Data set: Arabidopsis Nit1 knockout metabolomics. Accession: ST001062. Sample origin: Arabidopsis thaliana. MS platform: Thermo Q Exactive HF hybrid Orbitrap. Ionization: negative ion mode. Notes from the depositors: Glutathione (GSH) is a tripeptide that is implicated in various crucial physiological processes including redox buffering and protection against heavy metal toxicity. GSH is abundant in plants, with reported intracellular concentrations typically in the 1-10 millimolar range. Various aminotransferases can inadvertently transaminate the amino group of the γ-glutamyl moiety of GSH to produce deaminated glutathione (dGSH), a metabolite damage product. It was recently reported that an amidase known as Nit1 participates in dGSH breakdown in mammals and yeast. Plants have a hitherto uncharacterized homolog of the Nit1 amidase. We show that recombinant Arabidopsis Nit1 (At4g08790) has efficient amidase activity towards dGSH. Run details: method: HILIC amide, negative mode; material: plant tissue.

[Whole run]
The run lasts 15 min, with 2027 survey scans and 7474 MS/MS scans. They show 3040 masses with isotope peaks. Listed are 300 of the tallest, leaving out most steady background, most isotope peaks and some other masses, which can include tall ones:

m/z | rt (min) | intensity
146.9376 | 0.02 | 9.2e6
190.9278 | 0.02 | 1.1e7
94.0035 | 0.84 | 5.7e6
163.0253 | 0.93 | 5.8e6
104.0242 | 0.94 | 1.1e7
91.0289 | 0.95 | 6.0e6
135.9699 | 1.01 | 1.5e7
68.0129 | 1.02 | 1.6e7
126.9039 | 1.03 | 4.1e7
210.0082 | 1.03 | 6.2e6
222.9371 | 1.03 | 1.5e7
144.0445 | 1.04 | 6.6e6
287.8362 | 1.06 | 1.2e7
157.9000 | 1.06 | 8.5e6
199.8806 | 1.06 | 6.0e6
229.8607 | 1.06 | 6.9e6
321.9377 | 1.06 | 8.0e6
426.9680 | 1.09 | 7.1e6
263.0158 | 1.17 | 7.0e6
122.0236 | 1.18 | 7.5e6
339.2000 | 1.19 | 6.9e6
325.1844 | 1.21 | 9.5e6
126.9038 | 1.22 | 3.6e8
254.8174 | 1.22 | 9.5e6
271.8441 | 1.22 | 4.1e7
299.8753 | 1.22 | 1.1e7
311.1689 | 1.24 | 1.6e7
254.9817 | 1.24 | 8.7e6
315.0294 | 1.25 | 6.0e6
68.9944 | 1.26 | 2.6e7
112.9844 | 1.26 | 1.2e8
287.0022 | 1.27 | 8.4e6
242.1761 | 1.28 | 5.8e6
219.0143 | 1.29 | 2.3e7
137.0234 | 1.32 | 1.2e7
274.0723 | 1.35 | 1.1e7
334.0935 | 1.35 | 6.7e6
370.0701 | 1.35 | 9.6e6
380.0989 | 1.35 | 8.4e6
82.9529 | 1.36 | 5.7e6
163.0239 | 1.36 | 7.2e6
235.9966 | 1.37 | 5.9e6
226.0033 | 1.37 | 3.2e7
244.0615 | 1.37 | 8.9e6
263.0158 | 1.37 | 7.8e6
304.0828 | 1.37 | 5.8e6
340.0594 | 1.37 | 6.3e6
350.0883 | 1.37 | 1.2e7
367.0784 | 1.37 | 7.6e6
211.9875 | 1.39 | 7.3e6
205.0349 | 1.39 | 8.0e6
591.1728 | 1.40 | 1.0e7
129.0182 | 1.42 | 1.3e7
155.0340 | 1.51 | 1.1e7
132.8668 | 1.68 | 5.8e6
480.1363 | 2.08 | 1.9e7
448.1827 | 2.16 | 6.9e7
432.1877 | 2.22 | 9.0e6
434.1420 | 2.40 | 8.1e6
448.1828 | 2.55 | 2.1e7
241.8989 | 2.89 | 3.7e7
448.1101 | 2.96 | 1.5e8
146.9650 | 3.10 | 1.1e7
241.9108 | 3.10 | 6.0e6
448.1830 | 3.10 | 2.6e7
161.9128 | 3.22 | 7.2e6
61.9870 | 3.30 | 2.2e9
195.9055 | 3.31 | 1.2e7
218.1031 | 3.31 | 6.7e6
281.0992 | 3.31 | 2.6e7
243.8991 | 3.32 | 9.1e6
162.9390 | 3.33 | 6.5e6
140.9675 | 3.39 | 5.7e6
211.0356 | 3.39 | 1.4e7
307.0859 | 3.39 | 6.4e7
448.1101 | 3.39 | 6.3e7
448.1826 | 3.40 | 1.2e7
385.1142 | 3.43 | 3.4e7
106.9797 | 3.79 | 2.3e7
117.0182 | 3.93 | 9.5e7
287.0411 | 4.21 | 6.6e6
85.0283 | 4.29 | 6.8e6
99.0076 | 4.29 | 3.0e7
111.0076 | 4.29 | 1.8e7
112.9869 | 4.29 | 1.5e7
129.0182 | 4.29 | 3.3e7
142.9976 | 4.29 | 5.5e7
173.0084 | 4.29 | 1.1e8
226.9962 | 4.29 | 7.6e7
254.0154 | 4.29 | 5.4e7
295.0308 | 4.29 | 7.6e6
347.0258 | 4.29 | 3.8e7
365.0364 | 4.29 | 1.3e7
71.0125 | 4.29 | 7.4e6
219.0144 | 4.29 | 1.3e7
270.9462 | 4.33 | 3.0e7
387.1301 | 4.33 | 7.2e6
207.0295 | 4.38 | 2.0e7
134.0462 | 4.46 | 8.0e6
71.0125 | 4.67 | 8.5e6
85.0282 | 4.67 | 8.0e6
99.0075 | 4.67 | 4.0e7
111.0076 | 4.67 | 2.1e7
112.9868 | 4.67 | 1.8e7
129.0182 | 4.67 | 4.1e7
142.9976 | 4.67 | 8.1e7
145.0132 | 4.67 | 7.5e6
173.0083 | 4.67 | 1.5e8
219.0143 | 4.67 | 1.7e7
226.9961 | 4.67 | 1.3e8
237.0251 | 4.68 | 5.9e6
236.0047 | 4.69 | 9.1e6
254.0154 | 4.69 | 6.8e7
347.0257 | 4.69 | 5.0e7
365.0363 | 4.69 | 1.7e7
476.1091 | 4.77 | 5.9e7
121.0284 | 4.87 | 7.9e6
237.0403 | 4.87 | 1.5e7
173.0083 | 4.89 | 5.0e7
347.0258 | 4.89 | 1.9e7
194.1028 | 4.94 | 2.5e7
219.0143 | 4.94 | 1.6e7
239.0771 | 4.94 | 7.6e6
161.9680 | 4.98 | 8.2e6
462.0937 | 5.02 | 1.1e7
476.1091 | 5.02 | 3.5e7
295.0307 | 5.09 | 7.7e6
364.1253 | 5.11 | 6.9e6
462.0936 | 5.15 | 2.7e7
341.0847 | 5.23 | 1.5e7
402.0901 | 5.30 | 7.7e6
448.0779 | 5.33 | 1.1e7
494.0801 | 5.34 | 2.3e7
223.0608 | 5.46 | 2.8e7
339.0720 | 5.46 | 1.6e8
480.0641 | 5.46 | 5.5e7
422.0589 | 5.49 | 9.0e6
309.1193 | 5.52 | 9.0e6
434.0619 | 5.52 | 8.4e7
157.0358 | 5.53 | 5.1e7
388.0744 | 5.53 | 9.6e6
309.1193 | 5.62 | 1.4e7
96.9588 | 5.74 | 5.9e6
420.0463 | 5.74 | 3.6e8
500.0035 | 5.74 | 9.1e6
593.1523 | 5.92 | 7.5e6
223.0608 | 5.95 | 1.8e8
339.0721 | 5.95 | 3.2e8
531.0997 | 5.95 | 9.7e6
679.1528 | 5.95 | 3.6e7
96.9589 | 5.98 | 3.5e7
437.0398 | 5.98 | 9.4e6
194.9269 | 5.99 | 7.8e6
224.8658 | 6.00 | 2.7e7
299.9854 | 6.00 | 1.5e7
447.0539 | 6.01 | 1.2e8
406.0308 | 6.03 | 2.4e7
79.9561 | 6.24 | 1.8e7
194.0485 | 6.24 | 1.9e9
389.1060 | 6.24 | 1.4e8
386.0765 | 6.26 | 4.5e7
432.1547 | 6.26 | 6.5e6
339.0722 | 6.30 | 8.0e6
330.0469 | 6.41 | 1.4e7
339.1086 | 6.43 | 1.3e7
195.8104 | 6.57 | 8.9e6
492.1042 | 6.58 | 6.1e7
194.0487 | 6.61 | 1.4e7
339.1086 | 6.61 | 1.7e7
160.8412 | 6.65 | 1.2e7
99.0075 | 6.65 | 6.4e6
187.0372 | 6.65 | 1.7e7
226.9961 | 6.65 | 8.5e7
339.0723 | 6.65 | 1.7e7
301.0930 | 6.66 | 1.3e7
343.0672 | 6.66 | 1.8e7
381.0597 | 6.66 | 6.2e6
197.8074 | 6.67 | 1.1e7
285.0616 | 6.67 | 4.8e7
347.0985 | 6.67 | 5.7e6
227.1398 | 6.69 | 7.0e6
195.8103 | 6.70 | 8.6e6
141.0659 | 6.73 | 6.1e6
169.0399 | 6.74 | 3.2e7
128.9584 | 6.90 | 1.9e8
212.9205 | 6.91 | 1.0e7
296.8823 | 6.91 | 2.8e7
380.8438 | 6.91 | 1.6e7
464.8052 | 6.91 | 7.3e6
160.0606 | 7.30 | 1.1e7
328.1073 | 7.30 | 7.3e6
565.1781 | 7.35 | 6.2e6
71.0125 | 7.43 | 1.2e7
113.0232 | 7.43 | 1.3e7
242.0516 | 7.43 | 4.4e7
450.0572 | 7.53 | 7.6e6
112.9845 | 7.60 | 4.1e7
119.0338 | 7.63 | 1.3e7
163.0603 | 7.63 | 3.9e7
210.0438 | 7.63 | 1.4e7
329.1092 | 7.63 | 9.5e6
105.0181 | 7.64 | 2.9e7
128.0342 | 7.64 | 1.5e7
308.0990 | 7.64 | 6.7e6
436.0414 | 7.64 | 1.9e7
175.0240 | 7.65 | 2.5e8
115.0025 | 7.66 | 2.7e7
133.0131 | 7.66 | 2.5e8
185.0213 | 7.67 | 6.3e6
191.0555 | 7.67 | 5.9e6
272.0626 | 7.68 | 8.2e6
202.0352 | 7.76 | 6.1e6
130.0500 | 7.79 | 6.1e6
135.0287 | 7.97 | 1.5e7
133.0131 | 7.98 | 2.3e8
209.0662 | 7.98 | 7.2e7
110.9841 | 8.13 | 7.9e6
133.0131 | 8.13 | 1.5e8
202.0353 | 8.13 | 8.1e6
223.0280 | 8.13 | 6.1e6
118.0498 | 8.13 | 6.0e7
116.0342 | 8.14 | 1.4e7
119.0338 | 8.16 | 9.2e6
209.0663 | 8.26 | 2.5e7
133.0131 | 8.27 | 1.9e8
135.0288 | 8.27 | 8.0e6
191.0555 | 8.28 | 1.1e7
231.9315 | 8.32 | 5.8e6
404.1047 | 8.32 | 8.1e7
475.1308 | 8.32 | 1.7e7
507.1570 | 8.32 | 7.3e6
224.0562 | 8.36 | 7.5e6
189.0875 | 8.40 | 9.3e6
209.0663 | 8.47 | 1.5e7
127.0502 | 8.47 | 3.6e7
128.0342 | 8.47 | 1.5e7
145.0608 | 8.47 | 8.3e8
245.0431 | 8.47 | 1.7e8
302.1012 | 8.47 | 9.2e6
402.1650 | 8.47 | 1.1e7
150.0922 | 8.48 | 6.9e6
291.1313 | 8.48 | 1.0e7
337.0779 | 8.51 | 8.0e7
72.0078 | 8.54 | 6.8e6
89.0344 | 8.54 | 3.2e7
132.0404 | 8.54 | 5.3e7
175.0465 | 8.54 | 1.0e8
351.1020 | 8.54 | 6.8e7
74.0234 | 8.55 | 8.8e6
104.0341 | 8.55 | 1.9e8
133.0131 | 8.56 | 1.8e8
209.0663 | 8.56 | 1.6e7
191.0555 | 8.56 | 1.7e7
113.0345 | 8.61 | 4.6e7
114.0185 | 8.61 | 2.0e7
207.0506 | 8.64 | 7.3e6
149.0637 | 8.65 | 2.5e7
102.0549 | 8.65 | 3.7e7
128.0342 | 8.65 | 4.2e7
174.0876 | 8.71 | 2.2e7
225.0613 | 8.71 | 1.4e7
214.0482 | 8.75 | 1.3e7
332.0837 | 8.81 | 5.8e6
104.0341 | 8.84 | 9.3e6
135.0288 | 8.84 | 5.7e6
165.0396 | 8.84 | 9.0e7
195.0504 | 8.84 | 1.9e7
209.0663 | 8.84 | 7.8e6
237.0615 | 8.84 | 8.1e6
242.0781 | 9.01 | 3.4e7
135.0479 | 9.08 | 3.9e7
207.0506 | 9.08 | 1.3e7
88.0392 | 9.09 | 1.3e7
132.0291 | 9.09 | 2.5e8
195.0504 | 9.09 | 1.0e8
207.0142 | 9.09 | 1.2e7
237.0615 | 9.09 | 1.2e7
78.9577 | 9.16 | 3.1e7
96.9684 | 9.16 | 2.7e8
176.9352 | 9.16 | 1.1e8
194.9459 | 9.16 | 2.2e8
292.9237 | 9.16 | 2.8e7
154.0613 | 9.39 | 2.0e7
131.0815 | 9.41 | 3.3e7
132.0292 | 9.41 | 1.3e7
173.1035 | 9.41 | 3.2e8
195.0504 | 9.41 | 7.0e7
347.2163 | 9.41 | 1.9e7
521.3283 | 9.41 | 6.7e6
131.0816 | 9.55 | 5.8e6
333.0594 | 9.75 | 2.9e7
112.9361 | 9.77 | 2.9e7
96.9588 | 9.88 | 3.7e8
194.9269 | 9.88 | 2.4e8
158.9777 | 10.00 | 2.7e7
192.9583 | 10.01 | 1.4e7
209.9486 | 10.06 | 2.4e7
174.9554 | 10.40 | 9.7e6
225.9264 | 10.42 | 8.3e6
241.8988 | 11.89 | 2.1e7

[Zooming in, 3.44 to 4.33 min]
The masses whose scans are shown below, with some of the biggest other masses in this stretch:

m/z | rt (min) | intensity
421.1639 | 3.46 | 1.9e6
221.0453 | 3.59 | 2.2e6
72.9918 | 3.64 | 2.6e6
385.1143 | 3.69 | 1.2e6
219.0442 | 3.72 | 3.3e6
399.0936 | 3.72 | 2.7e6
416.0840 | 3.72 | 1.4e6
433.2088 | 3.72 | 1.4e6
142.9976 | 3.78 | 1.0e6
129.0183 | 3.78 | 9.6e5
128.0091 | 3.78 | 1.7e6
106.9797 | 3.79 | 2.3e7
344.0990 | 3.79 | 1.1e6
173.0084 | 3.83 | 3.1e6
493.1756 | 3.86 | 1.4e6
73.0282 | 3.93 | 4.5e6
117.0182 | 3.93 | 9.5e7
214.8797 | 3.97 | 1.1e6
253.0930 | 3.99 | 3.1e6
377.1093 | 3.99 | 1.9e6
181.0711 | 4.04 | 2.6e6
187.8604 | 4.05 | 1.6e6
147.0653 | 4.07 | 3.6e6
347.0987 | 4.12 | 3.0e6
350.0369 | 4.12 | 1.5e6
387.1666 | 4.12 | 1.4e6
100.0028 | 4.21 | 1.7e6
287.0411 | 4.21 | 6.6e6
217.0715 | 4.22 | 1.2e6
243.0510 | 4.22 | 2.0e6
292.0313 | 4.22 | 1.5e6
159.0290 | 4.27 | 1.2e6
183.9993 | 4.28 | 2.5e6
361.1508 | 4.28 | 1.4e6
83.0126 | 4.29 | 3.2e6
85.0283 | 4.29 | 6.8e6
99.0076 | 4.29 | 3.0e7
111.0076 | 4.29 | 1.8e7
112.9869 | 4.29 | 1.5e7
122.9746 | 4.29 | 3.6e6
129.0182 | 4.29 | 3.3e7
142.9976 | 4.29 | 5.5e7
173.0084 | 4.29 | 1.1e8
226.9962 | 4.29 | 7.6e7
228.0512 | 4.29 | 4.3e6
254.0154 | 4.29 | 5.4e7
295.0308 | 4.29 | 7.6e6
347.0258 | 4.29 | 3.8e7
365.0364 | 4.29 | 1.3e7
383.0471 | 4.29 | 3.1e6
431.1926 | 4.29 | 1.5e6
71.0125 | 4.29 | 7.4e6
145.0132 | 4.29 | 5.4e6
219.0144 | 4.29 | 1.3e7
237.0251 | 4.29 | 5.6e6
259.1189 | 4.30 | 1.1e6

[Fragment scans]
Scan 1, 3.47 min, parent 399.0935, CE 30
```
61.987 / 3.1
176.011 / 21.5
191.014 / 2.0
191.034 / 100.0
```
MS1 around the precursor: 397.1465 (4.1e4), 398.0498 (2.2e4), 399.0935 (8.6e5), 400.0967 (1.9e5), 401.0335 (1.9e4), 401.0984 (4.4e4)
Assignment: Composition C17H19O11-; not identified further.

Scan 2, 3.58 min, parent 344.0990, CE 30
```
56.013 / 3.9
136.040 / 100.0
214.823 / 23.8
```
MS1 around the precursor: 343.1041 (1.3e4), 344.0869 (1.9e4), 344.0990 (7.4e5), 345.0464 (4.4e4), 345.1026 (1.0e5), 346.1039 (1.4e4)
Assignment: Best ion formula, uncertain: C14H18NO9-. A better scan would help confirm this.
Possible structures for C13H17NO7 [M+HCOO]- (probability): NC(=O)c1ccc(OC2OC(CO)C(O)C(O)C2O)cc1: 0.14; anthraniloyl-O-glucose, Nc1ccccc1C(=O)OC1OC(CO)C(O)C(O)C1O: 0.06; NC(=O)c1cccc(OC2OC(CO)C(O)C(O)C2O)c1: 0.05; other: 0.75

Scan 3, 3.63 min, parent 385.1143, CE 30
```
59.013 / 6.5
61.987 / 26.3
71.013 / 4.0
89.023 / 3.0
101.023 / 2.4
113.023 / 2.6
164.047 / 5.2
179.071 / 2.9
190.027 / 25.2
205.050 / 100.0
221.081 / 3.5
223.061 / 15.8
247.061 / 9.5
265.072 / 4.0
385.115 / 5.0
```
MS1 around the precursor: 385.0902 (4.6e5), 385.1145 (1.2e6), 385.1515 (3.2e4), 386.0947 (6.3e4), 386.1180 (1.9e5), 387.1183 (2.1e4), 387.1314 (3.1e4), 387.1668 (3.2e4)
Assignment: Composition C17H21O10-; not identified further. Likely class: Cinnamic acids and derivatives.

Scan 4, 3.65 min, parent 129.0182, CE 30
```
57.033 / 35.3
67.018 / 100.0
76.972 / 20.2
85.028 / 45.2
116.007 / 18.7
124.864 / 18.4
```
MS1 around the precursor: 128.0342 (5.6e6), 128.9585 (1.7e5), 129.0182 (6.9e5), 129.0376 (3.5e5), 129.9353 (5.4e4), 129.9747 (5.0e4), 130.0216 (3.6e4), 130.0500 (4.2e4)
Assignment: Assigned ions: 85.028 C4H5O2-, 67.018 C4H3O-, 57.033 C3H5O-. Composition C5H5O4-; not identified further.

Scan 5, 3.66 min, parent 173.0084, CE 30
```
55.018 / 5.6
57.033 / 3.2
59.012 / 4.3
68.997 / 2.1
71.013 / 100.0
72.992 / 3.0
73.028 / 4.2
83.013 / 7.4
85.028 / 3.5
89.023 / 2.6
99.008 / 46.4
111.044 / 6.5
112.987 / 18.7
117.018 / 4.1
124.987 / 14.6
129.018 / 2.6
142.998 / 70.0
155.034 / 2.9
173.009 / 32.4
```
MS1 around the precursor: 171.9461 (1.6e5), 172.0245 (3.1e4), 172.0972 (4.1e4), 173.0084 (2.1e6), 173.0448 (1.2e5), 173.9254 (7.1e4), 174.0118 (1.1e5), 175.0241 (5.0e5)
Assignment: The precursor loses CH2O (formaldehyde) to 142.998. Level 2: Dehydroascorbic acid | C6H6O6 | [M-H]- | C1(=O)OC(C(O)CO)C(=O)C1=O

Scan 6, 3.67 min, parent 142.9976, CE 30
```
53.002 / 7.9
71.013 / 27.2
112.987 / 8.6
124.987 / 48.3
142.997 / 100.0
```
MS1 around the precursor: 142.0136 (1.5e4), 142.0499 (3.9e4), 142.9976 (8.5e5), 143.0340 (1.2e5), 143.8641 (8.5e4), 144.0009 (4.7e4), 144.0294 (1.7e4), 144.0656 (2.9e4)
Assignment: Composition C5H3O5-; not identified further.

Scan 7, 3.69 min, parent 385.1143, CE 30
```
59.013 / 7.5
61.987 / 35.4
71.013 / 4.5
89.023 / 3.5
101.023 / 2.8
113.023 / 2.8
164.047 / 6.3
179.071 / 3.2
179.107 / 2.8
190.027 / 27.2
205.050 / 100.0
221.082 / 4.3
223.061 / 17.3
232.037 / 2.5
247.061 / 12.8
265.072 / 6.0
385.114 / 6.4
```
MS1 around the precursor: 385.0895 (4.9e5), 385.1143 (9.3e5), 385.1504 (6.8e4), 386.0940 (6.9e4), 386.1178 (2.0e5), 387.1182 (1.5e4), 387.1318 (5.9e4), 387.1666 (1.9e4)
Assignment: Peaks explained: 223.061 C11H11O5-, 205.050 C11H9O4-. Composition C17H21O10-; not identified further. Likely class: Cinnamic acids and derivatives.

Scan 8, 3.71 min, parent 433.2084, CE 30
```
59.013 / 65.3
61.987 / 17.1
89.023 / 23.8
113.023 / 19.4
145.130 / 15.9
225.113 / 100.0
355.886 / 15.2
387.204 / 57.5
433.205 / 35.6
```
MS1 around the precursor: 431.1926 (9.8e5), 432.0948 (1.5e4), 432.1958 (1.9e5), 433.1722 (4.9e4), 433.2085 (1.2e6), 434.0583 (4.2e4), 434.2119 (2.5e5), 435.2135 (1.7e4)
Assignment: Composition C20H33O10-; not identified further.

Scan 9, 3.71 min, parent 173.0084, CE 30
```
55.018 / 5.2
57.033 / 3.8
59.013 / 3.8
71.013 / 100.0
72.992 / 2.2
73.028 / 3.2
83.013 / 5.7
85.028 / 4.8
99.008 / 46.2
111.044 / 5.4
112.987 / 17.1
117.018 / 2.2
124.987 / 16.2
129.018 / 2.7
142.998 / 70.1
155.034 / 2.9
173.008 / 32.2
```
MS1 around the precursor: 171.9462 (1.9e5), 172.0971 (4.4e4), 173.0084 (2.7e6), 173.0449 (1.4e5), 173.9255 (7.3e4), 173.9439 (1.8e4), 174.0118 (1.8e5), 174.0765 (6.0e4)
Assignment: Fragments: 142.998 C5H3O5-, 112.987 C4HO4-, 99.008 C4H3O3-, 83.013 C4H3O2-, 71.013 C3H3O2-, 55.018 C3H3O-. [M-H]- of Dehydroascorbic acid (C6H6O6); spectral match. C1(=O)C(=O)OC(C(O)CO)C1=O

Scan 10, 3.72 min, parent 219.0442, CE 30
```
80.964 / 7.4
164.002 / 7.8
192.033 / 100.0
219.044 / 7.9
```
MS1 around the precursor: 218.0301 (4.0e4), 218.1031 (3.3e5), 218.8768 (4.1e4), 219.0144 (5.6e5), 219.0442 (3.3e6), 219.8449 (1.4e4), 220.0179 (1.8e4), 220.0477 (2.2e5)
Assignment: Ion C7H11N2O4S-; neutral C7H12N2O4S, RDBE 3; structure open.

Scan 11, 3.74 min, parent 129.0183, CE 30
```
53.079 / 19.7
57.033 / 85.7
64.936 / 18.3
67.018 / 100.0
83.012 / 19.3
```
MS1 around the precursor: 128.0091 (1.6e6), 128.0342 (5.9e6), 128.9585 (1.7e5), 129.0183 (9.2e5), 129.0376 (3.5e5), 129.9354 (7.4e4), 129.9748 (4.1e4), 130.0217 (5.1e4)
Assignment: Assigned ions: 83.012 C4H3O2-, 67.018 C4H3O-, 57.033 C3H5O-. Composition C5H5O4-; not identified further.

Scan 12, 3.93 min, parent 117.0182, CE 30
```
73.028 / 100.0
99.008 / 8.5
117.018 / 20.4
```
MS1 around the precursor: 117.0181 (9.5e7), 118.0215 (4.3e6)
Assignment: Losses from the precursor: CO2 to 73.028. Composition C4H5O4-; not identified further.

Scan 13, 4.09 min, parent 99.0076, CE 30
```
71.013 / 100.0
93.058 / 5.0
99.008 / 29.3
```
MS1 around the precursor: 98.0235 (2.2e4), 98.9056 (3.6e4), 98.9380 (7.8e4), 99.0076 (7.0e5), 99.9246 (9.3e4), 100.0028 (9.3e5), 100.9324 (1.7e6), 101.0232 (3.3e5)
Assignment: Losses from the precursor: CO to 71.013. Composition C4H3O3-; not identified further. A better scan would help confirm this.

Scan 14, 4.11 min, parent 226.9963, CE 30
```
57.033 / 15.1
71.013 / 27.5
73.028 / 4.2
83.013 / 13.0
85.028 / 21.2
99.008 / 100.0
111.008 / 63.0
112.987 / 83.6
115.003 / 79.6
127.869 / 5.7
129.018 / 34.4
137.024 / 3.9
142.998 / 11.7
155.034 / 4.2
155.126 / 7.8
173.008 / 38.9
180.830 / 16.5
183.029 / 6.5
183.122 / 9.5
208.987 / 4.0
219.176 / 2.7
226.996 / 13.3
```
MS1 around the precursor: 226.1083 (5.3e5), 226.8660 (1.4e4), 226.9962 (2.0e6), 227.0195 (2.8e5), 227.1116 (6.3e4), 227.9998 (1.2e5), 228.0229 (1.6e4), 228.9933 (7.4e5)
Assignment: C6H8ClO7-; most likely C6H9ClO7 as [M-H]-. No structure assigned.
Possible structures (probability): O=C1OC(C(O)CO)C2(O)OC12O as [M+Cl]-: 0.08; 5-[(1S)-1,2-dihydroxyethyl]-4-hydroperoxyoxolane-2,3-dione, O=C1OC(C(O)CO)C(OO)C1=O as [M+Cl]-: 0.07; 5-[(1S)-1,2-dihydroxyethyl]-3,3-dihydroxyoxolane-2,4-dione, O=C1OC(C(O)CO)C(=O)C1(O)O as [M+Cl]-: 0.06; O=C(O)C(O)C(O)C(Cl)C(O)C(=O)O as [M-H]- (in silico): 0.04; other: 0.75

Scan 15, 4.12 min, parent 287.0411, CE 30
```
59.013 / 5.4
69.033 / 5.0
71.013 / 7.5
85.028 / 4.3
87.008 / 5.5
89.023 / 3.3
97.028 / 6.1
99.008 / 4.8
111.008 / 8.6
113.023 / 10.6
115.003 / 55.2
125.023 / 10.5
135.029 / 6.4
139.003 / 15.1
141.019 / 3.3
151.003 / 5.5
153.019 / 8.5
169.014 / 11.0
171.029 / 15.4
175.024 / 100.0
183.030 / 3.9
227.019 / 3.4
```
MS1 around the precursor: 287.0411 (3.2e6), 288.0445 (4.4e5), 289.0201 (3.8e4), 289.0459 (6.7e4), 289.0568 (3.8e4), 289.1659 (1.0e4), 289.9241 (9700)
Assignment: Best ion formula, uncertain: C11H11O9-.

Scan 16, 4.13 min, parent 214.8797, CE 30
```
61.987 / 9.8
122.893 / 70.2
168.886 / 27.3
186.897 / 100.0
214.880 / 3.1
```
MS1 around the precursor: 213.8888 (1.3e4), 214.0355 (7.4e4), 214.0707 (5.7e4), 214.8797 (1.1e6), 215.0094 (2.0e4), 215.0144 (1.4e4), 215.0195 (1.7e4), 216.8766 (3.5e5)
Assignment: Reads as inorganic or metal-containing ion.

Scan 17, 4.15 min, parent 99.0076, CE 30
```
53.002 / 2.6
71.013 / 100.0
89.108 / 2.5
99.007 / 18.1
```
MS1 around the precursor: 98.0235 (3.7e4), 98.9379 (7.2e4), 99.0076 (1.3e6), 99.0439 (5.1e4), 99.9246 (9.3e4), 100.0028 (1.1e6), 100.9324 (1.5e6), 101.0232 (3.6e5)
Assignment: Comes out with scan 14, which has this ion among its fragments, so it may be a piece broken off in the ion source. Without that clue: Losses from the precursor: CO to 71.013. Composition C4H3O3-; not identified further. A better scan would help confirm this.

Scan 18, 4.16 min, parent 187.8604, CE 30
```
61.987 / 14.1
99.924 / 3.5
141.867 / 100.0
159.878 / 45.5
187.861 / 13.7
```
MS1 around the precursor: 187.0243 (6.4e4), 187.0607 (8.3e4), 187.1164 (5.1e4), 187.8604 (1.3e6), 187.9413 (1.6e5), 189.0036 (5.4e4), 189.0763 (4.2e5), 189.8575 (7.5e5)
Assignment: Reads as inorganic or metal-containing ion.

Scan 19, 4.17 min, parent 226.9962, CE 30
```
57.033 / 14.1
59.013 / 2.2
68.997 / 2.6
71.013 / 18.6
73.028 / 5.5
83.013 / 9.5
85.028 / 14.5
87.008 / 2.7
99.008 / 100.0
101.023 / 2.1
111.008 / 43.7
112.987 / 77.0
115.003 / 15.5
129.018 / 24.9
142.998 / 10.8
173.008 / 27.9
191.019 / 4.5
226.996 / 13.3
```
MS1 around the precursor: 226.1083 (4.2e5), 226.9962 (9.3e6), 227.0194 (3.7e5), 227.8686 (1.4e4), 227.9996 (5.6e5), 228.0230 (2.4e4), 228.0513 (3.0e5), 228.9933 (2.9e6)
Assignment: C6H8ClO7-; most likely C6H9ClO7 as [M-H]-. No structure assigned.
Possible structures (probability): O=C1OC(C(O)CO)C2(O)OC12O as [M+Cl]-: 0.08; 5-[(1S)-1,2-dihydroxyethyl]-4-hydroperoxyoxolane-2,3-dione, O=C1OC(C(O)CO)C(OO)C1=O as [M+Cl]-: 0.07; 5-[(1S)-1,2-dihydroxyethyl]-3,3-dihydroxyoxolane-2,4-dione, O=C1OC(C(O)CO)C(=O)C1(O)O as [M+Cl]-: 0.06; O=C(O)C(O)C(O)C(Cl)C(O)C(=O)O as [M-H]- (in silico): 0.04; other: 0.75

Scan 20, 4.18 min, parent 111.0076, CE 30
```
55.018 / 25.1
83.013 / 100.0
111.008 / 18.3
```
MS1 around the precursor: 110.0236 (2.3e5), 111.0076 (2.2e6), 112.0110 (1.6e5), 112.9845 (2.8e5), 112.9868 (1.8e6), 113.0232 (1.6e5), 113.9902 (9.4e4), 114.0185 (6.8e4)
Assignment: Appears at about the same time as scan 14, whose fragments include this mass, so it may be a piece broken off in the ion source. Going by this scan only: Losses from the precursor: CO to 83.013. Peaks explained: 83.013 C4H3O2-, 55.018 C3H3O-. C5H3O3-; most likely C5H4O3 as [M-H]-. No structure assigned.
Possible structures for C5H4O3 [M-H]- (probability): 3-hydroxy-2H-pyran-2-one, O=c1occcc1O: 0.10; 3-Hydroxy-4H-pyran-4-one, O=c1ccocc1O: 0.07; 4-hydroxyfuran-3-carbaldehyde, O=Cc1cocc1O: 0.06; 5-hydroxyfuran-2-carbaldehyde, O=Cc1ccc(O)o1: 0.04; 5-oxo-2H-furan-3-carbaldehyde, O=CC1=CC(=O)OC1: 0.03; other: 0.70

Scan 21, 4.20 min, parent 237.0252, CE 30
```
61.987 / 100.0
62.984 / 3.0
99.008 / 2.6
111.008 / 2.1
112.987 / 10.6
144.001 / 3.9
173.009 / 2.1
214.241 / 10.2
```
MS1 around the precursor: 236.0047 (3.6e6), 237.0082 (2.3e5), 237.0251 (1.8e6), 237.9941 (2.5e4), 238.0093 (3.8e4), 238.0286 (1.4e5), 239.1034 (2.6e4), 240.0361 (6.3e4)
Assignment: Reads as inorganic or metal-containing ion.

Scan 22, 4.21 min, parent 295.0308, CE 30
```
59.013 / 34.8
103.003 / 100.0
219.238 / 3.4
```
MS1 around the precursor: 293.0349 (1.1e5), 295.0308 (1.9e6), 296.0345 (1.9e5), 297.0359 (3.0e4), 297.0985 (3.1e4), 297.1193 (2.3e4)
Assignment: Best ion formula, uncertain: C9H11O11-. A better scan would help confirm this.
Possible structures for C9H12O11 [M-H]- (probability): O=C1OC(O)(CO)C(=O)OC(O)(CO)C(=O)OC1CO: 0.19; O=COC1OC(OC(C(=O)O)C(=O)O)C(O)C(O)C1O: 0.06; other: 0.75

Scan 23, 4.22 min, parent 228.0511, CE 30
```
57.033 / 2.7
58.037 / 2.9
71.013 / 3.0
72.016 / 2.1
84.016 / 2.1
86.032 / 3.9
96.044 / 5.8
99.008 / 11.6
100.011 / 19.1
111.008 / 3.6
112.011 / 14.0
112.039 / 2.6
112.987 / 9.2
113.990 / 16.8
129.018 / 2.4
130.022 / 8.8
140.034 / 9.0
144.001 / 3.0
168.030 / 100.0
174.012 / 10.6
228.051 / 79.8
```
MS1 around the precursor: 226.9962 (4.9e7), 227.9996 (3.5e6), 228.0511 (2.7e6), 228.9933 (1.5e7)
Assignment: Losses from the precursor: C2H4O2 to 168.030. Ranked ion formulas (unconfirmed): C9H10NO6-, score 0.69. If right, neutral C9H11NO6, [M-H]-. If C9H10NO6-: peaks explained: 168.030 C7H6NO4-, 140.034 C6H6NO3-, 112.987 C4HO4-, 99.008 C4H3O3-. The spectrum may be mixed.

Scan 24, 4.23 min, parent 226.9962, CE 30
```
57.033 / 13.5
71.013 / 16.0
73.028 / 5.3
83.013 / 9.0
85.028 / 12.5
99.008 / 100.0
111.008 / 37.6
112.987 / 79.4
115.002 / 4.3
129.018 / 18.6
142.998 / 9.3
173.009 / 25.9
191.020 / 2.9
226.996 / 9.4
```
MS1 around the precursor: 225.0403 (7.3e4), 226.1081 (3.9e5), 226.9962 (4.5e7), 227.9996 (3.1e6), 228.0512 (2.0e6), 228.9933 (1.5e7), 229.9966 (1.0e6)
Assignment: Peaks explained: 173.009 C6H5O6-, 129.018 C5H5O4-, 112.987 C4HO4-, 111.008 C5H3O3-, 99.008 C4H3O3-, 71.013 C3H3O2-. C6H8ClO7-; most likely C6H9ClO7 as [M-H]-. No structure assigned.
Possible structures (probability): O=C1OC(C(O)CO)C2(O)OC12O as [M+Cl]-: 0.08; 5-[(1S)-1,2-dihydroxyethyl]-4-hydroperoxyoxolane-2,3-dione, O=C1OC(C(O)CO)C(OO)C1=O as [M+Cl]-: 0.07; 5-[(1S)-1,2-dihydroxyethyl]-3,3-dihydroxyoxolane-2,4-dione, O=C1OC(C(O)CO)C(=O)C1(O)O as [M+Cl]-: 0.06; O=C(O)C(O)C(O)C(Cl)C(O)C(=O)O as [M-H]- (in silico): 0.04; other: 0.75

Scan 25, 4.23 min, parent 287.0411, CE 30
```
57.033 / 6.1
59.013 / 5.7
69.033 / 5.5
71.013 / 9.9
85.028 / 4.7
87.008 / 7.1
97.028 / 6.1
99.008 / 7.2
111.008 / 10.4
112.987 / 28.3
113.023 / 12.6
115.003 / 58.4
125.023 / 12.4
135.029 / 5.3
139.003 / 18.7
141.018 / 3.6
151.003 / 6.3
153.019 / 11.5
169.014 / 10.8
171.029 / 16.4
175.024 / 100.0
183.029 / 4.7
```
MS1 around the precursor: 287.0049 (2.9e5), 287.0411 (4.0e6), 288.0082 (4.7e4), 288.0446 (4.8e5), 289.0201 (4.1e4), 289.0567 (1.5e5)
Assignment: Losses from the precursor: C6H8O6 to 111.008. Best ion formula, uncertain: C11H11O9-.

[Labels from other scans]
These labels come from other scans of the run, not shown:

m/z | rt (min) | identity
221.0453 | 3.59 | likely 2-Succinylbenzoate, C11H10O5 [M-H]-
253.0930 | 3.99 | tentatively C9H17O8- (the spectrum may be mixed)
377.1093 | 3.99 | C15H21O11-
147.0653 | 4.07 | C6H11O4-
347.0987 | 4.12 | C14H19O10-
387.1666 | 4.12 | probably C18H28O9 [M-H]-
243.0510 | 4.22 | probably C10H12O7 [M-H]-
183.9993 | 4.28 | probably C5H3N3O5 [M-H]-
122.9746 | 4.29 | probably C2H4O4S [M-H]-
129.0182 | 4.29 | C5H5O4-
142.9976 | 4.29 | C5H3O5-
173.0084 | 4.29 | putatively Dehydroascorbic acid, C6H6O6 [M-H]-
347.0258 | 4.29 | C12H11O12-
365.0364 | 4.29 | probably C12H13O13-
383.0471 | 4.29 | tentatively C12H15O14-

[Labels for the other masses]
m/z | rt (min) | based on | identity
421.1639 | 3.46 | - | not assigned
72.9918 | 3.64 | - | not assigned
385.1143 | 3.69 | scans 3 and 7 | C17H21O10-
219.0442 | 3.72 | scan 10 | C7H11N2O4S-
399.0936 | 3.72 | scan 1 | C17H19O11-
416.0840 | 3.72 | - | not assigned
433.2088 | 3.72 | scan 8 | C20H33O10-
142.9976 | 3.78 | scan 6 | C5H3O5-
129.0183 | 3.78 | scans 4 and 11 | C5H5O4-
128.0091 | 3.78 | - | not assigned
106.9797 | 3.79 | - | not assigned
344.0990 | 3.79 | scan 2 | tentatively C14H18NO9-
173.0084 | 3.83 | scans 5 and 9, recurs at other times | putatively Dehydroascorbic acid, C6H6O6 [M-H]- (perhaps background, or a peak's tail)
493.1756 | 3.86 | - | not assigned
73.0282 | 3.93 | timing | probably an in-source fragment of the molecule that gives 117.0182 (C4H5O4-)
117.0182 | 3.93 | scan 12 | C4H5O4-
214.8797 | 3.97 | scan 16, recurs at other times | probably an inorganic or metal-containing ion (perhaps background, or a peak's tail)
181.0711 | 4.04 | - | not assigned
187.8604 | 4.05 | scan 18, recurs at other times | probably an inorganic or metal-containing ion (perhaps background, or a peak's tail)
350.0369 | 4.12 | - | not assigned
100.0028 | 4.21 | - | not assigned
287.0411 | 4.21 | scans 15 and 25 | tentatively C11H11O9-
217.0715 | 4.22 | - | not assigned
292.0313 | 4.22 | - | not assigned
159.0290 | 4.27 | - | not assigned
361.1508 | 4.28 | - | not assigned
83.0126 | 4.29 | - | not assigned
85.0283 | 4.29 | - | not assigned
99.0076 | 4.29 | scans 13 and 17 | probably C4H3O3-
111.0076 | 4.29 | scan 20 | probably C5H4O3 [M-H]-
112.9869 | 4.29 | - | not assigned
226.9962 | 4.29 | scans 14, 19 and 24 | probably C6H9ClO7 [M-H]-
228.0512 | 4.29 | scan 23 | not assigned
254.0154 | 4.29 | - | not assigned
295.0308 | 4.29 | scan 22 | tentatively C9H11O11-
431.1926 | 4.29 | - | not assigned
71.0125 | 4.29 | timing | probably an in-source fragment of the molecule that gives 99.0076 (C4H3O3-)
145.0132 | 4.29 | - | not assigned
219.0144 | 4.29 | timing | probably [M+HCOO]- of the molecule that gives 173.0084 (putatively Dehydroascorbic acid)
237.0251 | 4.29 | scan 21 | probably an inorganic or metal-containing ion
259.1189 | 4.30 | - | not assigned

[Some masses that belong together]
- At 4.29 min, 2 masses probably come from one molecule, putatively Dehydroascorbic acid (C6H6O6): 173.0084 [M-H]- and 219.0144 [M+HCOO]-.